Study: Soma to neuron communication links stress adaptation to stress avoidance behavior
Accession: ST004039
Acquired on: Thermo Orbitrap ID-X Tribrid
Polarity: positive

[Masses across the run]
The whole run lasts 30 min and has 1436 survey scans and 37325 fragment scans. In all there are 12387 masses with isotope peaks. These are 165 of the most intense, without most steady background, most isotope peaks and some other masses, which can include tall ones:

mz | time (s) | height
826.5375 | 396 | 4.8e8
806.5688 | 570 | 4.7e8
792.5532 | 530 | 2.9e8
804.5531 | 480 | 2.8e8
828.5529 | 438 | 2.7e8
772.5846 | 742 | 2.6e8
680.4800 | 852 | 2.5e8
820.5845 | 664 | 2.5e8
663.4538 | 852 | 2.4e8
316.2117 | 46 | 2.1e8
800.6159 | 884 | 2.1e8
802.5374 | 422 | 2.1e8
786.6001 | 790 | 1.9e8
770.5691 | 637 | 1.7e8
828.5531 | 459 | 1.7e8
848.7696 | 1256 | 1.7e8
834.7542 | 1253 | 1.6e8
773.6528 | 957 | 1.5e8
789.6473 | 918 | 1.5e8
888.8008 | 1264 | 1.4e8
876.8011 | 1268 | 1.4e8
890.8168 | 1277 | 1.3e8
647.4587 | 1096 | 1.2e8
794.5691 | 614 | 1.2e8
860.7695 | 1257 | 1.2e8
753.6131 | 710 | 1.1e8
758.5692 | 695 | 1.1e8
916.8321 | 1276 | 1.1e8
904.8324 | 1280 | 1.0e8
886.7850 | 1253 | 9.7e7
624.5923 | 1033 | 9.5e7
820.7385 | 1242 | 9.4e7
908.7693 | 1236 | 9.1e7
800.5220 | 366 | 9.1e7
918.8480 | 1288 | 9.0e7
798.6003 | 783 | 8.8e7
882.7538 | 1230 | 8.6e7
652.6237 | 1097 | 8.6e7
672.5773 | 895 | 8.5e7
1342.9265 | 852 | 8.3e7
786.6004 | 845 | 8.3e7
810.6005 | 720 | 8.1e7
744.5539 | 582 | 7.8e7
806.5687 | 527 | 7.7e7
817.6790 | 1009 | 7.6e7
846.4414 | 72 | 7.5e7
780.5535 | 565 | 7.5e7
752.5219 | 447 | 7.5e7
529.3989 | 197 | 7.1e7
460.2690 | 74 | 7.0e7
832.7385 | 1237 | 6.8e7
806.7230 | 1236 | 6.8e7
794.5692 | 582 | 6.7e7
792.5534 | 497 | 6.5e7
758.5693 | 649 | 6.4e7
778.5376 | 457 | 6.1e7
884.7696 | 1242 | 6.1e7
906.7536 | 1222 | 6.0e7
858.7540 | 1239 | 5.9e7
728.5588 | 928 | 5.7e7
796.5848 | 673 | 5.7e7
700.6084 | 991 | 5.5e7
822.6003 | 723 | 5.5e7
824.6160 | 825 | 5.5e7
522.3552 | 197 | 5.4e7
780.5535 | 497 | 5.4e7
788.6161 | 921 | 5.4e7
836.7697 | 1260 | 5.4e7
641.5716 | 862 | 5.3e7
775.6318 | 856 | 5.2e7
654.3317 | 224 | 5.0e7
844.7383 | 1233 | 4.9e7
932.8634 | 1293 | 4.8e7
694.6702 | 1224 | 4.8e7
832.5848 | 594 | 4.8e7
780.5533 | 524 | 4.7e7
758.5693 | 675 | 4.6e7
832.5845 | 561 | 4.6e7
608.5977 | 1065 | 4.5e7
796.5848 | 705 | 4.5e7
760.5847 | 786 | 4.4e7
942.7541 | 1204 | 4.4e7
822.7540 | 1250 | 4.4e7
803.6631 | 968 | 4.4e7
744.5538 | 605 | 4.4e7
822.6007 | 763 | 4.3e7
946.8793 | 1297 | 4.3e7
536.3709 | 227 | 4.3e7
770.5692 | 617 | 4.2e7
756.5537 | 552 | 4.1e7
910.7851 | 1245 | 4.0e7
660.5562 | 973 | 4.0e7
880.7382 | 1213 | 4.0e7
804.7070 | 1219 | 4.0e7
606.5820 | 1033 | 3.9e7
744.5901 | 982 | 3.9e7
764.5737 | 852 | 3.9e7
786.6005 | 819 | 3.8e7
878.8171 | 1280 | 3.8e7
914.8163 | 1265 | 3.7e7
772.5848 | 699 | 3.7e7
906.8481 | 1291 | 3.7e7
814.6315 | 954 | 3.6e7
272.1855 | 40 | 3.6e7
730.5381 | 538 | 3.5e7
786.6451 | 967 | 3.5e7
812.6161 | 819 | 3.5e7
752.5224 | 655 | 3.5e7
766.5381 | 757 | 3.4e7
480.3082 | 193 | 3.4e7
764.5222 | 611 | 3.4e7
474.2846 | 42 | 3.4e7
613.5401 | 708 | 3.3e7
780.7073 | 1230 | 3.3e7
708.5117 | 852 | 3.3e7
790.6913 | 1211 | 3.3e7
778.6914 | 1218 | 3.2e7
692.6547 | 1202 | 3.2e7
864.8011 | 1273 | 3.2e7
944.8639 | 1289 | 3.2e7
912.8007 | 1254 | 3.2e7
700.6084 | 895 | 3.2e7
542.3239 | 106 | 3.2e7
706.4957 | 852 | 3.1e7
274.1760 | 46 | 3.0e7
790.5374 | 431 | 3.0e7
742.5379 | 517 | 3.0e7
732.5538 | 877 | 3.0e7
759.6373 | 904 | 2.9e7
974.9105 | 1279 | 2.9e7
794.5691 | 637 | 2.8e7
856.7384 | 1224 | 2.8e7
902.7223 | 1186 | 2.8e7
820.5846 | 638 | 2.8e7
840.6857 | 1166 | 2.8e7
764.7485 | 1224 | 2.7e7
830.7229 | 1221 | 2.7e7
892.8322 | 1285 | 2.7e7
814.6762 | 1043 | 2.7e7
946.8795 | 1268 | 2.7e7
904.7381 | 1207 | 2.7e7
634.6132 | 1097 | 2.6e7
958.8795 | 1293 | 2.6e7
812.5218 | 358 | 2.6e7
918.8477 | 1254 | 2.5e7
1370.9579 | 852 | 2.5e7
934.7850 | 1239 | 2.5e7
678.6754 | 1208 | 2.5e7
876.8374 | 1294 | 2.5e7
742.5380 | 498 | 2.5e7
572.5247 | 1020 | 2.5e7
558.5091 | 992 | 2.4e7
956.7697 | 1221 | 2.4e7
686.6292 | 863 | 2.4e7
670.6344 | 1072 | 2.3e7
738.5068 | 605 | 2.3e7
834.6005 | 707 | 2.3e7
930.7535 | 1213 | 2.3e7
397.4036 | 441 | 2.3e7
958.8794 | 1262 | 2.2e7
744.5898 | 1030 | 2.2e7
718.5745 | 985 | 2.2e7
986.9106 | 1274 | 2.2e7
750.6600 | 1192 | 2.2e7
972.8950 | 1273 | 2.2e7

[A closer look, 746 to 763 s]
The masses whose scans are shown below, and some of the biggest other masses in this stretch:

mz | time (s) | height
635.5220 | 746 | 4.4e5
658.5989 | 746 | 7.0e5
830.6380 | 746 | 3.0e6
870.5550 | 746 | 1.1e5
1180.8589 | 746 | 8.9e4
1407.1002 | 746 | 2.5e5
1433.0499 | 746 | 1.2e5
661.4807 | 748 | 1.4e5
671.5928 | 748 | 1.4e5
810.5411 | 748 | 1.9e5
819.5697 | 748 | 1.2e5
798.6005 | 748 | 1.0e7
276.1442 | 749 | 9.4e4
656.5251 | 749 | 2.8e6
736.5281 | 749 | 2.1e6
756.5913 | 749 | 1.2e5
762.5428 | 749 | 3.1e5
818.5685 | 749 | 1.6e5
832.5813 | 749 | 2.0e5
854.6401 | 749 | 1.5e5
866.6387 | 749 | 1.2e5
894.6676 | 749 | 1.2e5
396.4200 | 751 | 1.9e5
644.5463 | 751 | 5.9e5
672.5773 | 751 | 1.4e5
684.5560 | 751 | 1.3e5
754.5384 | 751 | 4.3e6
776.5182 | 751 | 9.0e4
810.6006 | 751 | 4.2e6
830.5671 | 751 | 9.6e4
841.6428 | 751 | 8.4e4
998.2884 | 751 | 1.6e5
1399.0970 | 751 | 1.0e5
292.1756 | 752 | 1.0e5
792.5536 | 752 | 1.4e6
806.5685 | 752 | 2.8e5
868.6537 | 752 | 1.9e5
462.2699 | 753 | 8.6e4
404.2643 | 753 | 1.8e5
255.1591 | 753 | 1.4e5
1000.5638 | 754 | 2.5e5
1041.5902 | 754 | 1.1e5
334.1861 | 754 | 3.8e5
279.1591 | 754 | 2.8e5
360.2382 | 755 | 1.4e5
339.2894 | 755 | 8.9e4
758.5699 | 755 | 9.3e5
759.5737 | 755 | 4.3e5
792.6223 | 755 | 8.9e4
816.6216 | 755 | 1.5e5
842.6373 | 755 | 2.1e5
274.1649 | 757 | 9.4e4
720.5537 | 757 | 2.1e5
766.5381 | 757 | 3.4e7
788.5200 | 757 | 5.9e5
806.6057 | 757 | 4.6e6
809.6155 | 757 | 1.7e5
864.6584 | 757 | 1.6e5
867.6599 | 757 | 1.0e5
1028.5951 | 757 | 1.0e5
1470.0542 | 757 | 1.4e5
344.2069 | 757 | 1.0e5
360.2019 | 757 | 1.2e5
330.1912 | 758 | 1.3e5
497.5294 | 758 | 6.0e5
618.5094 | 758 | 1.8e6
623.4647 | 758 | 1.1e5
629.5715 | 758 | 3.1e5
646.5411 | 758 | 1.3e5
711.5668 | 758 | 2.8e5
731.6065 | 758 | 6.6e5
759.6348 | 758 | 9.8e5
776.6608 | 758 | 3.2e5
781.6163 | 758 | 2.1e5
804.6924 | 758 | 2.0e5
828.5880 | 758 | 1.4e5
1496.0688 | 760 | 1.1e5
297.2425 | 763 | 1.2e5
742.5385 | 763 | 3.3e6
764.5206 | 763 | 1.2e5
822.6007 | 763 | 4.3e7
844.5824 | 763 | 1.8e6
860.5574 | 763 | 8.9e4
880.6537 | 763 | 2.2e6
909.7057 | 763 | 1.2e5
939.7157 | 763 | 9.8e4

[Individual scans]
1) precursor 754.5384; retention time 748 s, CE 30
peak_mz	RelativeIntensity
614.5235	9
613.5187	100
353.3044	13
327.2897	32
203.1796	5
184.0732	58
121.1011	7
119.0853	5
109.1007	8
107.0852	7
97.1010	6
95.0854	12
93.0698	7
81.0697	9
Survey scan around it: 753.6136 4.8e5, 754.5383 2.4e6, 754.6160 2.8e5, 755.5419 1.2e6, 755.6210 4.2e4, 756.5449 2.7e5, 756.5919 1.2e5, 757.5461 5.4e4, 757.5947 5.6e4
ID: Composition C42H77NO8P+; not identified further. Class: Glycerophospholipids.
Assigned peaks:
- m/z 613.5187 C40H69O4+
- m/z 353.3044 C22H41O3+
- m/z 327.2897 C20H39O3+
- m/z 203.1796 C15H23+
- m/z 184.0732 C5H15NO4P+
- m/z 121.1011 C9H13+
- m/z 119.0853 C9H11+
- m/z 109.1007 C8H13+
- m/z 107.0852 C8H11+
- m/z 97.1010 C7H13+
- m/z 95.0854 C7H11+
- m/z 93.0698 C7H9+
- m/z 81.0697 C6H9+

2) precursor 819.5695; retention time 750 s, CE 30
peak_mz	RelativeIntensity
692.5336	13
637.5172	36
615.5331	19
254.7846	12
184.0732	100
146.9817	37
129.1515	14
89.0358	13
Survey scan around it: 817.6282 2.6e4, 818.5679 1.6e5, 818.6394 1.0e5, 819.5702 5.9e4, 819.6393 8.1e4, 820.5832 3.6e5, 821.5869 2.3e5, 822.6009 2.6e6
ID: Ion formula probably C47H81NO8P+. The selected precursor is its M+1 isotope peak. The spectrum may be mixed.

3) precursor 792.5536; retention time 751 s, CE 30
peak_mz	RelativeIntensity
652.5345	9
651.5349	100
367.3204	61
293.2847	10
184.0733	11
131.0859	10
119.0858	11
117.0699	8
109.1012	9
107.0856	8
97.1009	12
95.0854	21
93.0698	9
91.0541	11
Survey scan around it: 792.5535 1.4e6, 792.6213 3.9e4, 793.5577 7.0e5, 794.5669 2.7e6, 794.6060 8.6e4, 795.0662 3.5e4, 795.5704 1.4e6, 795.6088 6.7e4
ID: Composition C45H79NO8P+; not identified further. Class: Glycerophospholipids.
Assigned peaks:
- m/z 651.5349 C43H71O4+
- m/z 367.3204 C23H43O3+
- m/z 184.0733 C5H15NO4P+
- m/z 131.0859 C10H11+
- m/z 119.0858 C9H11+
- m/z 117.0699 C9H9+
- m/z 109.1012 C8H13+
- m/z 107.0856 C8H11+
- m/z 97.1009 C7H13+
- m/z 95.0854 C7H11+
- m/z 93.0698 C7H9+
- m/z 91.0541 C7H7+

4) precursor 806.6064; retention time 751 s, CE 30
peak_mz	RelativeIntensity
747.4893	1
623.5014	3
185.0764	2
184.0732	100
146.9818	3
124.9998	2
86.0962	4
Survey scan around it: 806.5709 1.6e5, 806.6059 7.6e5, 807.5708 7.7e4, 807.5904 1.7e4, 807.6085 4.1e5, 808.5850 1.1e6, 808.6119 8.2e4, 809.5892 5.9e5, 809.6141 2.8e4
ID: Ion C47H85NO7P+, likely [M+H]+ of C47H84NO7P; structure open. Class: Glycerophospholipids.
Assigned peaks:
- m/z 184.0732 C5H15NO4P+
- m/z 86.0962 C5H12N+

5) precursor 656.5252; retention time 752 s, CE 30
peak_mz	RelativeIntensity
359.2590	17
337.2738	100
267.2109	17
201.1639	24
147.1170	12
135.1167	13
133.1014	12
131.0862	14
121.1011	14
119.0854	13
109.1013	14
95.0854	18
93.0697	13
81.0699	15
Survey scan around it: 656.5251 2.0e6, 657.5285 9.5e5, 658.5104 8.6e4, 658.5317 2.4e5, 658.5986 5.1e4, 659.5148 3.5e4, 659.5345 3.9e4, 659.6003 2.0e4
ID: [M+NH4]+ of DG 18:2_20:5, C41H66O5 (rule-based lipid annotation).
Assigned peaks:
- m/z 359.2590 C26H33N+•
- m/z 337.2738 C21H37O3+
- m/z 267.2109 C20H27+
- m/z 201.1639 C15H21+
- m/z 147.1170 C11H15+
- m/z 135.1167 C10H15+
- m/z 133.1014 C10H13+
- m/z 131.0862 C10H11+
- m/z 121.1011 C9H13+
- m/z 119.0854 C9H11+
- m/z 109.1013 C8H13+
- m/z 95.0854 C7H11+
- m/z 93.0697 C7H9+
- m/z 81.0699 C6H9+

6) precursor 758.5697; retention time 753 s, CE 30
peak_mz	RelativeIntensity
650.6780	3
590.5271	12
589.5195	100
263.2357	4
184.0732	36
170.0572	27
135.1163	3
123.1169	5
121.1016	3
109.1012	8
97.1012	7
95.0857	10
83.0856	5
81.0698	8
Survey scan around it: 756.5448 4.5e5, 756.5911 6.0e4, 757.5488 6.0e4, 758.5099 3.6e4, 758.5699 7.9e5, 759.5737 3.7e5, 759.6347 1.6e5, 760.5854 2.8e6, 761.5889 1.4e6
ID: Ion C42H81NO8P+, likely [M+H]+ of C42H80NO8P; structure open. Class: Glycerophospholipids.
Possible structures for C42H80NO8P [M+H]+ (probability):
- CCCCCCCC=CCCCCCCCC(=O)OCC(COP(=O)(O)OCCN(C)C)OC(=O)CCCCCCCC=CCCCCCCCC (in silico) 0.08
- PE-NMe2(20:2(11Z,14Z)/15:0), CCCCCC=CCC=CCCCCCCCCCC(=O)OCC(COP(=O)(O)OCCN(C)C)OC(=O)CCCCCCCCCCCCCC 0.04
- CCCCCCCC=CCCCCCCCC(=O)OC(COC(=O)CCCCCCCC=CCCCCCCCC)COP(=O)(O)OCCN(C)C (in silico) 0.03
- not listed 0.85
Assigned peaks:
- m/z 589.5195 C38H69O4+
- m/z 184.0732 C5H15NO4P+
- m/z 170.0572 C4H13NO4P+
- m/z 123.1169 C9H15+
- m/z 109.1012 C8H13+
- m/z 97.1012 C7H13+
- m/z 95.0857 C7H11+
- m/z 83.0856 C6H11+
- m/z 81.0698 C6H9+

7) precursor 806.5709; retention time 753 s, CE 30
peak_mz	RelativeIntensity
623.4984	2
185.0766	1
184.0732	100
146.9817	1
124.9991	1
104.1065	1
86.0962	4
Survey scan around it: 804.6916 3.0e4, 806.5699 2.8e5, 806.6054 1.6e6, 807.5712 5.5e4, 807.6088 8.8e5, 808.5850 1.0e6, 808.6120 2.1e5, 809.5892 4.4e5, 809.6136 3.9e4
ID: Lipid PC 38:6 (C46H80NO8P, [M+H]+); chains and positions are not fixed.
Assigned peaks:
- m/z 184.0732 C5H15NO4P+

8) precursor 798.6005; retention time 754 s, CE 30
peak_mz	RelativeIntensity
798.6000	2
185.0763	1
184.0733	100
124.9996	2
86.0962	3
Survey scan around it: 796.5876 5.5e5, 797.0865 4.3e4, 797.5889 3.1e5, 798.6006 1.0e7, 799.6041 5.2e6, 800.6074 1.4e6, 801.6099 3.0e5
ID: Ion formula probably C45H85NO8P+.
Assigned peaks:
- m/z 798.6000 C45H85NO8P+ precursor
- m/z 184.0733 C5H15NO4P+

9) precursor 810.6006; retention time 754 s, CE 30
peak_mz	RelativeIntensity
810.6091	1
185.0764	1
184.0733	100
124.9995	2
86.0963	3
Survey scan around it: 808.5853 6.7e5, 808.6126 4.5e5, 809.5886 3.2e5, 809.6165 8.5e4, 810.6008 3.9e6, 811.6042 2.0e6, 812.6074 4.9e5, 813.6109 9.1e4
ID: Ion C46H85NO8P+, likely [M+H]+ of C46H84NO8P; structure open.
Assigned peaks:
- m/z 184.0733 C5H15NO4P+

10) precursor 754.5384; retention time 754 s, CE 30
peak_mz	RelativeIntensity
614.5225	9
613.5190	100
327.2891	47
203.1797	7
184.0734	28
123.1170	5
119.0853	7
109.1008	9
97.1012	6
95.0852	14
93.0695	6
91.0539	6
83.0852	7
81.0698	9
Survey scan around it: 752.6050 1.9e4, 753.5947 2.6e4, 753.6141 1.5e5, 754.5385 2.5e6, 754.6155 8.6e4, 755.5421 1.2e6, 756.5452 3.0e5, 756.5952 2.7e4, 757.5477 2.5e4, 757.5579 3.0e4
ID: Composition C42H77NO8P+; not identified further.
Assigned peaks:
- m/z 613.5190 C40H69O4+
- m/z 327.2891 C20H39O3+
- m/z 203.1797 C15H23+
- m/z 184.0734 C5H15NO4P+
- m/z 123.1170 C9H15+
- m/z 119.0853 C9H11+
- m/z 109.1008 C8H13+
- m/z 97.1012 C7H13+
- m/z 95.0852 C7H11+
- m/z 93.0695 C7H9+
- m/z 91.0539 C7H7+
- m/z 83.0852 C6H11+
- m/z 81.0698 C6H9+

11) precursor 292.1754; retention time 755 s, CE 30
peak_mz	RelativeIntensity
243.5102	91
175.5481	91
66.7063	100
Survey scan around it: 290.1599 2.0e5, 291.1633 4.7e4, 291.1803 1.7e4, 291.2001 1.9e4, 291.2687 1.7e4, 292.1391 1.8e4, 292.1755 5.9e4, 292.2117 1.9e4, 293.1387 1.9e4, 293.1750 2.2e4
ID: Composition C13H26NO6+; not identified further. This ion alone may not settle the call. Some main peaks are unassigned, so the spectrum may be mixed.

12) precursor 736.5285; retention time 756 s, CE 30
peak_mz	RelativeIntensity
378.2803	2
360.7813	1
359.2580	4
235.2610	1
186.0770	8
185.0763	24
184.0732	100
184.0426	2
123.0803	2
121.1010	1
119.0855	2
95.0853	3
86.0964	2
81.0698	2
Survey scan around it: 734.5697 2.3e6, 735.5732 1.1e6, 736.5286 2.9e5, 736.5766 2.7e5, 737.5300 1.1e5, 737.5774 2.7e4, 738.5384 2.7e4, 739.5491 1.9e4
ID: Level 3: PC O-34:6 | C42H74NO7P | [M+H]+. Sum composition; the individual chains are not resolved.
Assigned peaks:
- m/z 359.2580 C23H35O3+
- m/z 184.0732 C5H15NO4P+

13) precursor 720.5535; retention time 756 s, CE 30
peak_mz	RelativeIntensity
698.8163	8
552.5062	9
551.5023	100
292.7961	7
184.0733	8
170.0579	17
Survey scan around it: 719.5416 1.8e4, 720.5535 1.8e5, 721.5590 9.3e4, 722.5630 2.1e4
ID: Ion C39H79NO8P+, likely [M+H]+ of C39H78NO8P; structure open. Class: Glycerophospholipids.
Possible structures for C39H78NO8P [M+H]+ (probability):
- CCCCCCCCCCCCCCCCCC(=O)OC(COC(=O)CCCCCCCCCCCCC)COP(=O)(O)OCCN(C)C 0.12
- Pe-nme2(18:0/14:0), CCCCCCCCCCCCCCCCCC(=O)OCC(COP(=O)(O)OCCN(C)C)OC(=O)CCCCCCCCCCCCC 0.09
- PE-NMe2(16:0/16:0), CCCCCCCCCCCCCCCC(=O)OCC(COP(=O)(O)OCCN(C)C)OC(=O)CCCCCCCCCCCCCCC 0.08
- not listed 0.71
Assigned peaks:
- m/z 551.5023 C35H67O4+
- m/z 184.0733 C5H15NO4P+
- m/z 170.0579 C4H13NO4P+

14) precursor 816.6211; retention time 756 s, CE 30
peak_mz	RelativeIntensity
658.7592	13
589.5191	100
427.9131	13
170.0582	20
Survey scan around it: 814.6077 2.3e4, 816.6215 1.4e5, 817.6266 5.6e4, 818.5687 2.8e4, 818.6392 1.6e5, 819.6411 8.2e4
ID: Ion formula probably C47H88NNaO6P+. This ion alone may not settle the call.

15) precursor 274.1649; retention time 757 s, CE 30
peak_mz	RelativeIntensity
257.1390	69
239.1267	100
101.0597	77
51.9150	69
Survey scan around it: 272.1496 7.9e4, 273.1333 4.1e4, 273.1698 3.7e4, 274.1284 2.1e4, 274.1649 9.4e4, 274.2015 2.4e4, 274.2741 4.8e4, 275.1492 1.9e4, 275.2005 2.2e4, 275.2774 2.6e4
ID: Composition C13H24NO5+; not identified further.
Assigned peaks:
- m/z 239.1267 C13H19O4+
- m/z 101.0597 C5H9O2+

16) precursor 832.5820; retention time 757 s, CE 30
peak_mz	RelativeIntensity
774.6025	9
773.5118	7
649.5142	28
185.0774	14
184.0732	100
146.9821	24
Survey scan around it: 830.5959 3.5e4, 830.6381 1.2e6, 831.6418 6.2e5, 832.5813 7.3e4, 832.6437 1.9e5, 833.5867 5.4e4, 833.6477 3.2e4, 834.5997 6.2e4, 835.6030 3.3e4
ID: Ion formula probably C46H84NNaO8P+. The spectrum may be mixed.
Assigned peaks:
- m/z 146.9821 C2H5NaO4P+

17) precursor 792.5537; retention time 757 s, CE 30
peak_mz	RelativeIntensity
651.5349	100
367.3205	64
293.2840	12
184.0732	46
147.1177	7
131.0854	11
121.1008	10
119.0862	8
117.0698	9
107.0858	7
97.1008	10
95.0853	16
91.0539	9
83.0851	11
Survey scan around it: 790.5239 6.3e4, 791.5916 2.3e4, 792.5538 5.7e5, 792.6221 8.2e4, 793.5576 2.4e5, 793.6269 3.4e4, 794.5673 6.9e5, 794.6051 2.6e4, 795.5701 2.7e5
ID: Composition C45H79NO8P+; not identified further. Class: Glycerophospholipids.
Assigned peaks:
- m/z 651.5349 C43H71O4+
- m/z 367.3205 C23H43O3+
- m/z 293.2840 C20H37O+
- m/z 184.0732 C5H15NO4P+
- m/z 131.0854 C10H11+
- m/z 121.1008 C9H13+
- m/z 119.0862 C9H11+
- m/z 117.0698 C9H9+
- m/z 107.0858 C8H11+
- m/z 97.1008 C7H13+
- m/z 95.0853 C7H11+
- m/z 91.0539 C7H7+
- m/z 83.0851 C6H11+

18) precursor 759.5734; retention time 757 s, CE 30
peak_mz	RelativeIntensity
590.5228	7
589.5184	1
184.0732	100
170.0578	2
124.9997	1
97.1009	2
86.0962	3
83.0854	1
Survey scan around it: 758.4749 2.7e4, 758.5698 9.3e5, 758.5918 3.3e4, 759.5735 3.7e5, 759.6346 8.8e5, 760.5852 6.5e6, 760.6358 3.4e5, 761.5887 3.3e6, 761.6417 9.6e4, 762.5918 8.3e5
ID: Ion formula probably C42H81NO8P+. The spectrum may be mixed.

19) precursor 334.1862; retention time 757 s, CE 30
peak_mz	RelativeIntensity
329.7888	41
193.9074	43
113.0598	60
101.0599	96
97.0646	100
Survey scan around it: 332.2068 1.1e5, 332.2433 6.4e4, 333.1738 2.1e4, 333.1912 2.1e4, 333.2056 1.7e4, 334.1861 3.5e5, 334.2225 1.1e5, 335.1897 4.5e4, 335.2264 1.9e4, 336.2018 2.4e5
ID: Composition C15H28NO7+; not identified further. This scan alone may not settle the call.
Assigned peaks:
- m/z 113.0598 C6H9O2+
- m/z 101.0599 C5H9O2+
- m/z 97.0646 C6H9O+

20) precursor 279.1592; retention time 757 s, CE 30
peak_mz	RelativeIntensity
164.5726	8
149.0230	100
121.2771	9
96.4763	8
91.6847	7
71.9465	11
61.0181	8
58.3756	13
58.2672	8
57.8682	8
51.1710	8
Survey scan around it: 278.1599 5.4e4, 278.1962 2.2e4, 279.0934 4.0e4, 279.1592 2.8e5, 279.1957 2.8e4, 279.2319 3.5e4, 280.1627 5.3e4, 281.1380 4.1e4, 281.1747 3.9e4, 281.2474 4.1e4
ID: Ion formula probably C16H23O4+. Class: Benzene and substituted derivatives.
Possible structures for C16H22O4 [M+H]+ (probability):
- Dibutyl phthalate, CCCCOC(=O)c1ccccc1C(=O)OCCCC 0.26
- Diisobutyl phthalate, CC(C)COC(=O)c1ccccc1C(=O)OCC(C)C 0.05
- Octyl hydrogen phthalate, CCCCCCCCOC(=O)c1ccccc1C(=O)O 0.05
- not listed 0.64
Assigned peaks:
- m/z 149.0230 C8H5O3+

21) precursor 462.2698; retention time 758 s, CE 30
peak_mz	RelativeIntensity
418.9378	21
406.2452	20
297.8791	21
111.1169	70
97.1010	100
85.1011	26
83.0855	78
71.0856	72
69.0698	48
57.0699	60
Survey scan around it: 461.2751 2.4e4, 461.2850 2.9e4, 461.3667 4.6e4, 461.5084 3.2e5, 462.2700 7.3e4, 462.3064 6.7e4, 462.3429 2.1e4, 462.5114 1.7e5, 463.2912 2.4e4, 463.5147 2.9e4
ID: Formula candidates: C22H40NO9+, score 0.83. Top candidate: [M+NH4]+ of C22H36O9. Assuming C22H40NO9+: fragment formulas: 111.1169 C8H15+, 97.1010 C7H13+, 85.1011 C6H13+, 83.0855 C6H11+, 71.0856 C5H11+, 69.0698 C5H9+, 57.0699 C4H9+. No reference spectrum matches. The spectrum may be mixed.

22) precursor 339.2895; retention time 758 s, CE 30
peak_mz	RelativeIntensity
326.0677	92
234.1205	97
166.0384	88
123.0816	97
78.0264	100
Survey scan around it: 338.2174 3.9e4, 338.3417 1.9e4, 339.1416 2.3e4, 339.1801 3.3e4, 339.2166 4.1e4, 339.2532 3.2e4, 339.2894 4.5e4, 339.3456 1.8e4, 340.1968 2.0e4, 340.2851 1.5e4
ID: Ion formula probably C21H39O3+. May be an in-source fragment. Some main peaks are unassigned, so the spectrum may be mixed. The spectrum may be mixed.

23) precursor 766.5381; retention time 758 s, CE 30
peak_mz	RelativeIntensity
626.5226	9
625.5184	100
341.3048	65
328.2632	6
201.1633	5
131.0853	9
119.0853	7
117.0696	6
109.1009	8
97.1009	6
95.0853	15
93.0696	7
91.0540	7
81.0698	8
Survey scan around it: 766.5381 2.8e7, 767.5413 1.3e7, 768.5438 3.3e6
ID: [M+H]+ of PE 38:5, C43H76NO8P (rule-based lipid annotation).
Assigned peaks:
- m/z 625.5184 C41H69O4+
- m/z 341.3048 C21H41O3+
- m/z 328.2632 C22H34NO+
- m/z 201.1633 C15H21+
- m/z 131.0853 C10H11+
- m/z 119.0853 C9H11+
- m/z 117.0696 C9H9+
- m/z 109.1009 C8H13+
- m/z 97.1009 C7H13+
- m/z 95.0853 C7H11+
- m/z 93.0696 C7H9+
- m/z 91.0540 C7H7+
- m/z 81.0698 C6H9+

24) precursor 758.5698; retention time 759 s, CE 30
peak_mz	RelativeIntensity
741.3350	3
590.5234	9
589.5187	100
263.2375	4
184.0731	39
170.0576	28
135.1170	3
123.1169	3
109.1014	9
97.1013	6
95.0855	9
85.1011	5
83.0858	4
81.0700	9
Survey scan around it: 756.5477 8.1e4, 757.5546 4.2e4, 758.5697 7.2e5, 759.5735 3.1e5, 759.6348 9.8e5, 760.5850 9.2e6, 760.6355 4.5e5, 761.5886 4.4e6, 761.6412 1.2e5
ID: Ion C42H81NO8P+, likely [M+H]+ of C42H80NO8P; structure open. Class: Glycerophospholipids.
Possible structures for C42H80NO8P [M+H]+ (probability):
- CCCCCCCC=CCCCCCCCC(=O)OCC(COP(=O)(O)OCCN(C)C)OC(=O)CCCCCCCC=CCCCCCCCC (in silico) 0.08
- PE-NMe2(20:2(11Z,14Z)/15:0), CCCCCC=CCC=CCCCCCCCCCC(=O)OCC(COP(=O)(O)OCCN(C)C)OC(=O)CCCCCCCCCCCCCC 0.04
- CCCCCCCC=CCCCCCCCC(=O)OC(COC(=O)CCCCCCCC=CCCCCCCCC)COP(=O)(O)OCCN(C)C (in silico) 0.03
- not listed 0.85
Assigned peaks:
- m/z 589.5187 C38H69O4+
- m/z 184.0731 C5H15NO4P+
- m/z 170.0576 C4H13NO4P+
- m/z 109.1014 C8H13+
- m/z 97.1013 C7H13+
- m/z 95.0855 C7H11+
- m/z 85.1011 C6H13+
- m/z 81.0700 C6H9+

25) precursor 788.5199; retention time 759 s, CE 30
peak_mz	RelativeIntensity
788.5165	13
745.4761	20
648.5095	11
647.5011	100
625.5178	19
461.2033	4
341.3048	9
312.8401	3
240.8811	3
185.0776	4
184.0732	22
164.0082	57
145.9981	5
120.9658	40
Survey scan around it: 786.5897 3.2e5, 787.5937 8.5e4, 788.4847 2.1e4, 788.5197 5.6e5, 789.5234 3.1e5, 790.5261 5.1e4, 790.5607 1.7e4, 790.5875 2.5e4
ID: Ion formula probably C43H76NNaO8P+. Class: Glycerophospholipids.
Assigned peaks:
- m/z 788.5165 C43H76NNaO8P+ precursor
- m/z 745.4761 C41H71NaO8P+
- m/z 625.5178 C41H69O4+
- m/z 341.3048 C21H41O3+
- m/z 164.0082 C2H8NNaO4P+
- m/z 145.9981 C2H6NNaO3P+

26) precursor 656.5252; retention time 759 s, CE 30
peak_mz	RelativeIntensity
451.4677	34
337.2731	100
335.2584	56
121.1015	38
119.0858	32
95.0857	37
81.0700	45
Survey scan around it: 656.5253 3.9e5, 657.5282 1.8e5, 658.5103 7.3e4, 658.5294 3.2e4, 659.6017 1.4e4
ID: Ion formula probably C41H70NO5+.
Assigned peaks:
- m/z 337.2731 C21H37O3+
- m/z 335.2584 C21H35O3+
- m/z 121.1015 C9H13+
- m/z 119.0858 C9H11+
- m/z 95.0857 C7H11+
- m/z 81.0700 C6H9+

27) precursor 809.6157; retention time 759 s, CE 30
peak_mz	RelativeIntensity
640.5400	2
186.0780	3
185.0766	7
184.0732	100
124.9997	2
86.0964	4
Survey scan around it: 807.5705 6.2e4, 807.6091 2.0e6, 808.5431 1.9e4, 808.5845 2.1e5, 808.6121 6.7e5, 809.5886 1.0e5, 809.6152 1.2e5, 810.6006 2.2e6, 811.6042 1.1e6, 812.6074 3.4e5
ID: Ion formula probably C46H86N2O7P+. This ion alone may not settle the call.
Assigned peaks:
- m/z 184.0732 C5H15NO4P+
- m/z 86.0964 C5H12N+

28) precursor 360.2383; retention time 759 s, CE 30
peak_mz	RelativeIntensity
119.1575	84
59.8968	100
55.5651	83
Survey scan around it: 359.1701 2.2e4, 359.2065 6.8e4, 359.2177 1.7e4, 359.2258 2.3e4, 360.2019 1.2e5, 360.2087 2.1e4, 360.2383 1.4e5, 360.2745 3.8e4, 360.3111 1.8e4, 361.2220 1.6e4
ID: Ion formula probably C18H34NO6+. This ion alone may not settle the call. Some main peaks are unassigned, so the spectrum may be mixed. The spectrum may be mixed.

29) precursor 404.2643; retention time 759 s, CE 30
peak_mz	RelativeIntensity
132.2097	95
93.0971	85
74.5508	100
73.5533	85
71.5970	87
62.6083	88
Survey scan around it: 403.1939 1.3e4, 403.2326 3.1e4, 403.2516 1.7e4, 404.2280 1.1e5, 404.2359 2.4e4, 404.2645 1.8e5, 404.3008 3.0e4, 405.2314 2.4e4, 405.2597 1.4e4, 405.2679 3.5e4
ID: Ion formula probably C20H38NO7+. This ion alone may not settle the call. Some main peaks are unassigned, so the spectrum may be mixed.

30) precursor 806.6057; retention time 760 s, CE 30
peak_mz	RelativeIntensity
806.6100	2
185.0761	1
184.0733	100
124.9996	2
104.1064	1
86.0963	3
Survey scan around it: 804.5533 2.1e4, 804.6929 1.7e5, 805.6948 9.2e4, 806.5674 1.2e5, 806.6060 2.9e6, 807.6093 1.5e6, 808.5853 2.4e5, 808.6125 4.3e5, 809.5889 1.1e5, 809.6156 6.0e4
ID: Composition C47H85NO7P+; not identified further. Class: Glycerophospholipids.
Assigned peaks:
- m/z 806.6100 C47H85NO7P+ precursor
- m/z 184.0733 C5H15NO4P+

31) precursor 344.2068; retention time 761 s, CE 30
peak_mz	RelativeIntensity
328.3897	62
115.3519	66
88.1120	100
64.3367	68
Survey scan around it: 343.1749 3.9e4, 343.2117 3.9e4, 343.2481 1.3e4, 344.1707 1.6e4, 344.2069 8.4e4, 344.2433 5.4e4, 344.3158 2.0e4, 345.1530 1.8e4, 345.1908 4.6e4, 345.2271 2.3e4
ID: Ion formula probably C17H30NO6+. This ion alone may not settle the call. Some main peaks are unassigned, so the spectrum may be mixed. The spectrum may be mixed.

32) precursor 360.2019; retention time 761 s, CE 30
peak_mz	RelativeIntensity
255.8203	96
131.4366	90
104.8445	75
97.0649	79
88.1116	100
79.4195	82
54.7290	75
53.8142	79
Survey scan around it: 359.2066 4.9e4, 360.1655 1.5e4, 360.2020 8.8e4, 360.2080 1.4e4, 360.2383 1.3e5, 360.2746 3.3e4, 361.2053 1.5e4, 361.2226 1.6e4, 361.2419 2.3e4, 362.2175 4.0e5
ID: Ion formula probably C17H30NO7+. This ion alone may not settle the call. Some main peaks are unassigned, so the spectrum may be mixed. The spectrum may be mixed.

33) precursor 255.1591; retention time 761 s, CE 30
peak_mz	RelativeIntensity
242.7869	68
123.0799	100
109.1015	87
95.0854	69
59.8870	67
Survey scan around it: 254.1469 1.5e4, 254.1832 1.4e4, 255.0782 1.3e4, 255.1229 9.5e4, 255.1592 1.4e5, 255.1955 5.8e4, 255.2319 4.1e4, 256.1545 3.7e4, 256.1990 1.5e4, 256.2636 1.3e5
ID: Ion formula probably C14H23O4+. The spectrum may be mixed.
Possible structures for C14H22O4 [M+H]+ (probability):
- CC(=O)OC(CC1CC=C(C)C1(C)C)OC(C)=O 0.09
- Russulanorol-beta, CC1(C)CC2C3OC(O)C4(O)OC(C)(CC34)C2C1 0.05
- CC1C(C)C2OC1C1C3OC(C(C)(O)C3O)C21C 0.05
- not listed 0.81
Assigned peaks:
- m/z 123.0799 C8H11O+
- m/z 109.1015 C8H13+
- m/z 95.0854 C7H11+

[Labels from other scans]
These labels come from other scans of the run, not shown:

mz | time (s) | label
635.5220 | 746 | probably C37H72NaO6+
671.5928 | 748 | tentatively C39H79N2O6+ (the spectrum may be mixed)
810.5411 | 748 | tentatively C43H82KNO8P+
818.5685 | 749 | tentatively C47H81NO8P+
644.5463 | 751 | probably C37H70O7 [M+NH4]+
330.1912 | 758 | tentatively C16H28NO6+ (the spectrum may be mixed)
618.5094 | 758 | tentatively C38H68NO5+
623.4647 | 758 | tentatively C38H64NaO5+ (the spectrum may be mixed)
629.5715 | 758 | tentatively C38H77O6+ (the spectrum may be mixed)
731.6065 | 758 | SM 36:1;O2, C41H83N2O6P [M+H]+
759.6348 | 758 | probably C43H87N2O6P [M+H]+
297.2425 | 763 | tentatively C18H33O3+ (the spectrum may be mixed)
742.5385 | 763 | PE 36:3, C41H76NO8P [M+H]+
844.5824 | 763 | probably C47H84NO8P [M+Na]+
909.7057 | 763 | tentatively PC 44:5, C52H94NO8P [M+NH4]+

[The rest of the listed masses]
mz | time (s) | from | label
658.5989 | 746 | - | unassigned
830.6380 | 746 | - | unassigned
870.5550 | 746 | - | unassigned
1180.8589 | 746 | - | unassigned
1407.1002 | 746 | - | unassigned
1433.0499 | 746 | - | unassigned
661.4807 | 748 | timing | probably [M+Na]+ of the molecule that gives 656.5251 (DG 18:2_20:5)
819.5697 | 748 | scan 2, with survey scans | probably an isotope peak of 818.5685
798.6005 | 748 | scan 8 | tentatively C45H85NO8P+
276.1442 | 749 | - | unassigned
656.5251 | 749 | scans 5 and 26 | DG 18:2_20:5, C41H66O5 [M+NH4]+
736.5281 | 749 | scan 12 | PC O-34:6, C42H74NO7P [M+H]+
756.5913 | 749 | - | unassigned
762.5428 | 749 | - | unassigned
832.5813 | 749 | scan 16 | tentatively C46H84NNaO8P+ (the spectrum may be mixed)
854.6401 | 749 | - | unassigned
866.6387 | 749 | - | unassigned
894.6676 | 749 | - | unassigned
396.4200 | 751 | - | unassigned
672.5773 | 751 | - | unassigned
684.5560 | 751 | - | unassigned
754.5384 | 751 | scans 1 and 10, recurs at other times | C42H77NO8P+ (perhaps background, or a peak's tail)
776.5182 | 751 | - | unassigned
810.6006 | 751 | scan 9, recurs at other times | probably C46H84NO8P [M+H]+ (perhaps background, or a peak's tail)
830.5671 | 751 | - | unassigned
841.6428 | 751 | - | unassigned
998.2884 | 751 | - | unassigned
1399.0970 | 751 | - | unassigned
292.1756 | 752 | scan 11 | probably C13H26NO6+ (the spectrum may be mixed)
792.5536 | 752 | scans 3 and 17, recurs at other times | C45H79NO8P+ (perhaps background, or a peak's tail)
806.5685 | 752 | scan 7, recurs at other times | PC 38:6, C46H80NO8P [M+H]+ (perhaps background, or a peak's tail)
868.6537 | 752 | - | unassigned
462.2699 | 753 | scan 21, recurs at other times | unassigned (perhaps background, or a peak's tail)
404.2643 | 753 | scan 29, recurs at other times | tentatively C20H38NO7+ (the spectrum may be mixed) (perhaps background, or a peak's tail)
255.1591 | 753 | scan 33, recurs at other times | tentatively C14H23O4+ (the spectrum may be mixed) (perhaps background, or a peak's tail)
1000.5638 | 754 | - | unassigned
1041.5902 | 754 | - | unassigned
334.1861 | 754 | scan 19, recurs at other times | probably C15H28NO7+ (perhaps background, or a peak's tail)
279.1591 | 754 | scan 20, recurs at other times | tentatively C16H23O4+ (perhaps background, or a peak's tail)
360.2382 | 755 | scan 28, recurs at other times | tentatively C18H34NO6+ (the spectrum may be mixed) (perhaps background, or a peak's tail)
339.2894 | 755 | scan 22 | tentatively C21H39O3+ (the spectrum may be mixed)
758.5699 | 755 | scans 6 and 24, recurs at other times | probably C42H80NO8P [M+H]+ (perhaps background, or a peak's tail)
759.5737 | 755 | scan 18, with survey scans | probably an isotope peak of 758.5699
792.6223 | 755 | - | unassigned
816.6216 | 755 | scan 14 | tentatively C47H88NNaO6P+
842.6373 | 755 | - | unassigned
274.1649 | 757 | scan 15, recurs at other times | C13H24NO5+ (perhaps background, or a peak's tail)
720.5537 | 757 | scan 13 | probably C39H78NO8P [M+H]+
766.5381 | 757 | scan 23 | PE 38:5, C43H76NO8P [M+H]+
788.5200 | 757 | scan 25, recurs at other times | tentatively C43H76NNaO8P+ (perhaps background, or a peak's tail)
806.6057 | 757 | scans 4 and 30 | probably C47H84NO7P [M+H]+
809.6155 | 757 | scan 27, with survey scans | probably an isotope peak of 806.6057, and not the ion that its scan alone suggests
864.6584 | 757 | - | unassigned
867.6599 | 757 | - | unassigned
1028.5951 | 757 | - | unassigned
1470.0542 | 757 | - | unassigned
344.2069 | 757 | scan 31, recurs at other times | tentatively C17H30NO6+ (the spectrum may be mixed) (perhaps background, or a peak's tail)
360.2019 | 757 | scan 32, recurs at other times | tentatively C17H30NO7+ (the spectrum may be mixed) (perhaps background, or a peak's tail)
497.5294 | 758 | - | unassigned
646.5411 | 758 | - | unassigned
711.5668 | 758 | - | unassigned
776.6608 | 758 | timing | probably [M+NH4]+ of the molecule that gives 759.6348 (C43H87N2O6P)
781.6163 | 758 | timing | probably [M+Na]+ of the molecule that gives 759.6348 (C43H87N2O6P)
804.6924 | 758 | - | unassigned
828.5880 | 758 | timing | probably [M+Na]+ of the molecule that gives 806.6057 (C47H84NO7P)
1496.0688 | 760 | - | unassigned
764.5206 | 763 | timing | probably [M+Na]+ of the molecule that gives 742.5385 (PE 36:3)
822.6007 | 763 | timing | probably [M+H]+ of the molecule that gives 844.5824 (C47H84NO8P)
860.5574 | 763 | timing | probably [M+K]+ of the molecule that gives 844.5824 (C47H84NO8P)
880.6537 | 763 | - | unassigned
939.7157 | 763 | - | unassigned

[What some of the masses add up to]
- At 749 s, 2 masses probably come from one molecule, DG 18:2_20:5 (C41H66O5): 656.5251 [M+NH4]+ and 661.4807 [M+Na]+.
- At 757 s, 2 masses probably come from one molecule, C47H84NO7P: 806.6057 [M+H]+ and 828.5880 [M+Na]+.
- At 758 s, 3 masses probably come from one molecule, C43H87N2O6P: 759.6348 [M+H]+, 781.6163 [M+Na]+ and 776.6608 [M+NH4]+.
- At 763 s, 2 masses probably come from one molecule, PE 36:3 (C41H76NO8P): 742.5385 [M+H]+ and 764.5206 [M+Na]+.
- At 763 s, 3 masses probably come from one molecule, C47H84NO8P: 844.5824 [M+Na]+, 822.6007 [M+H]+ and 860.5574 [M+K]+.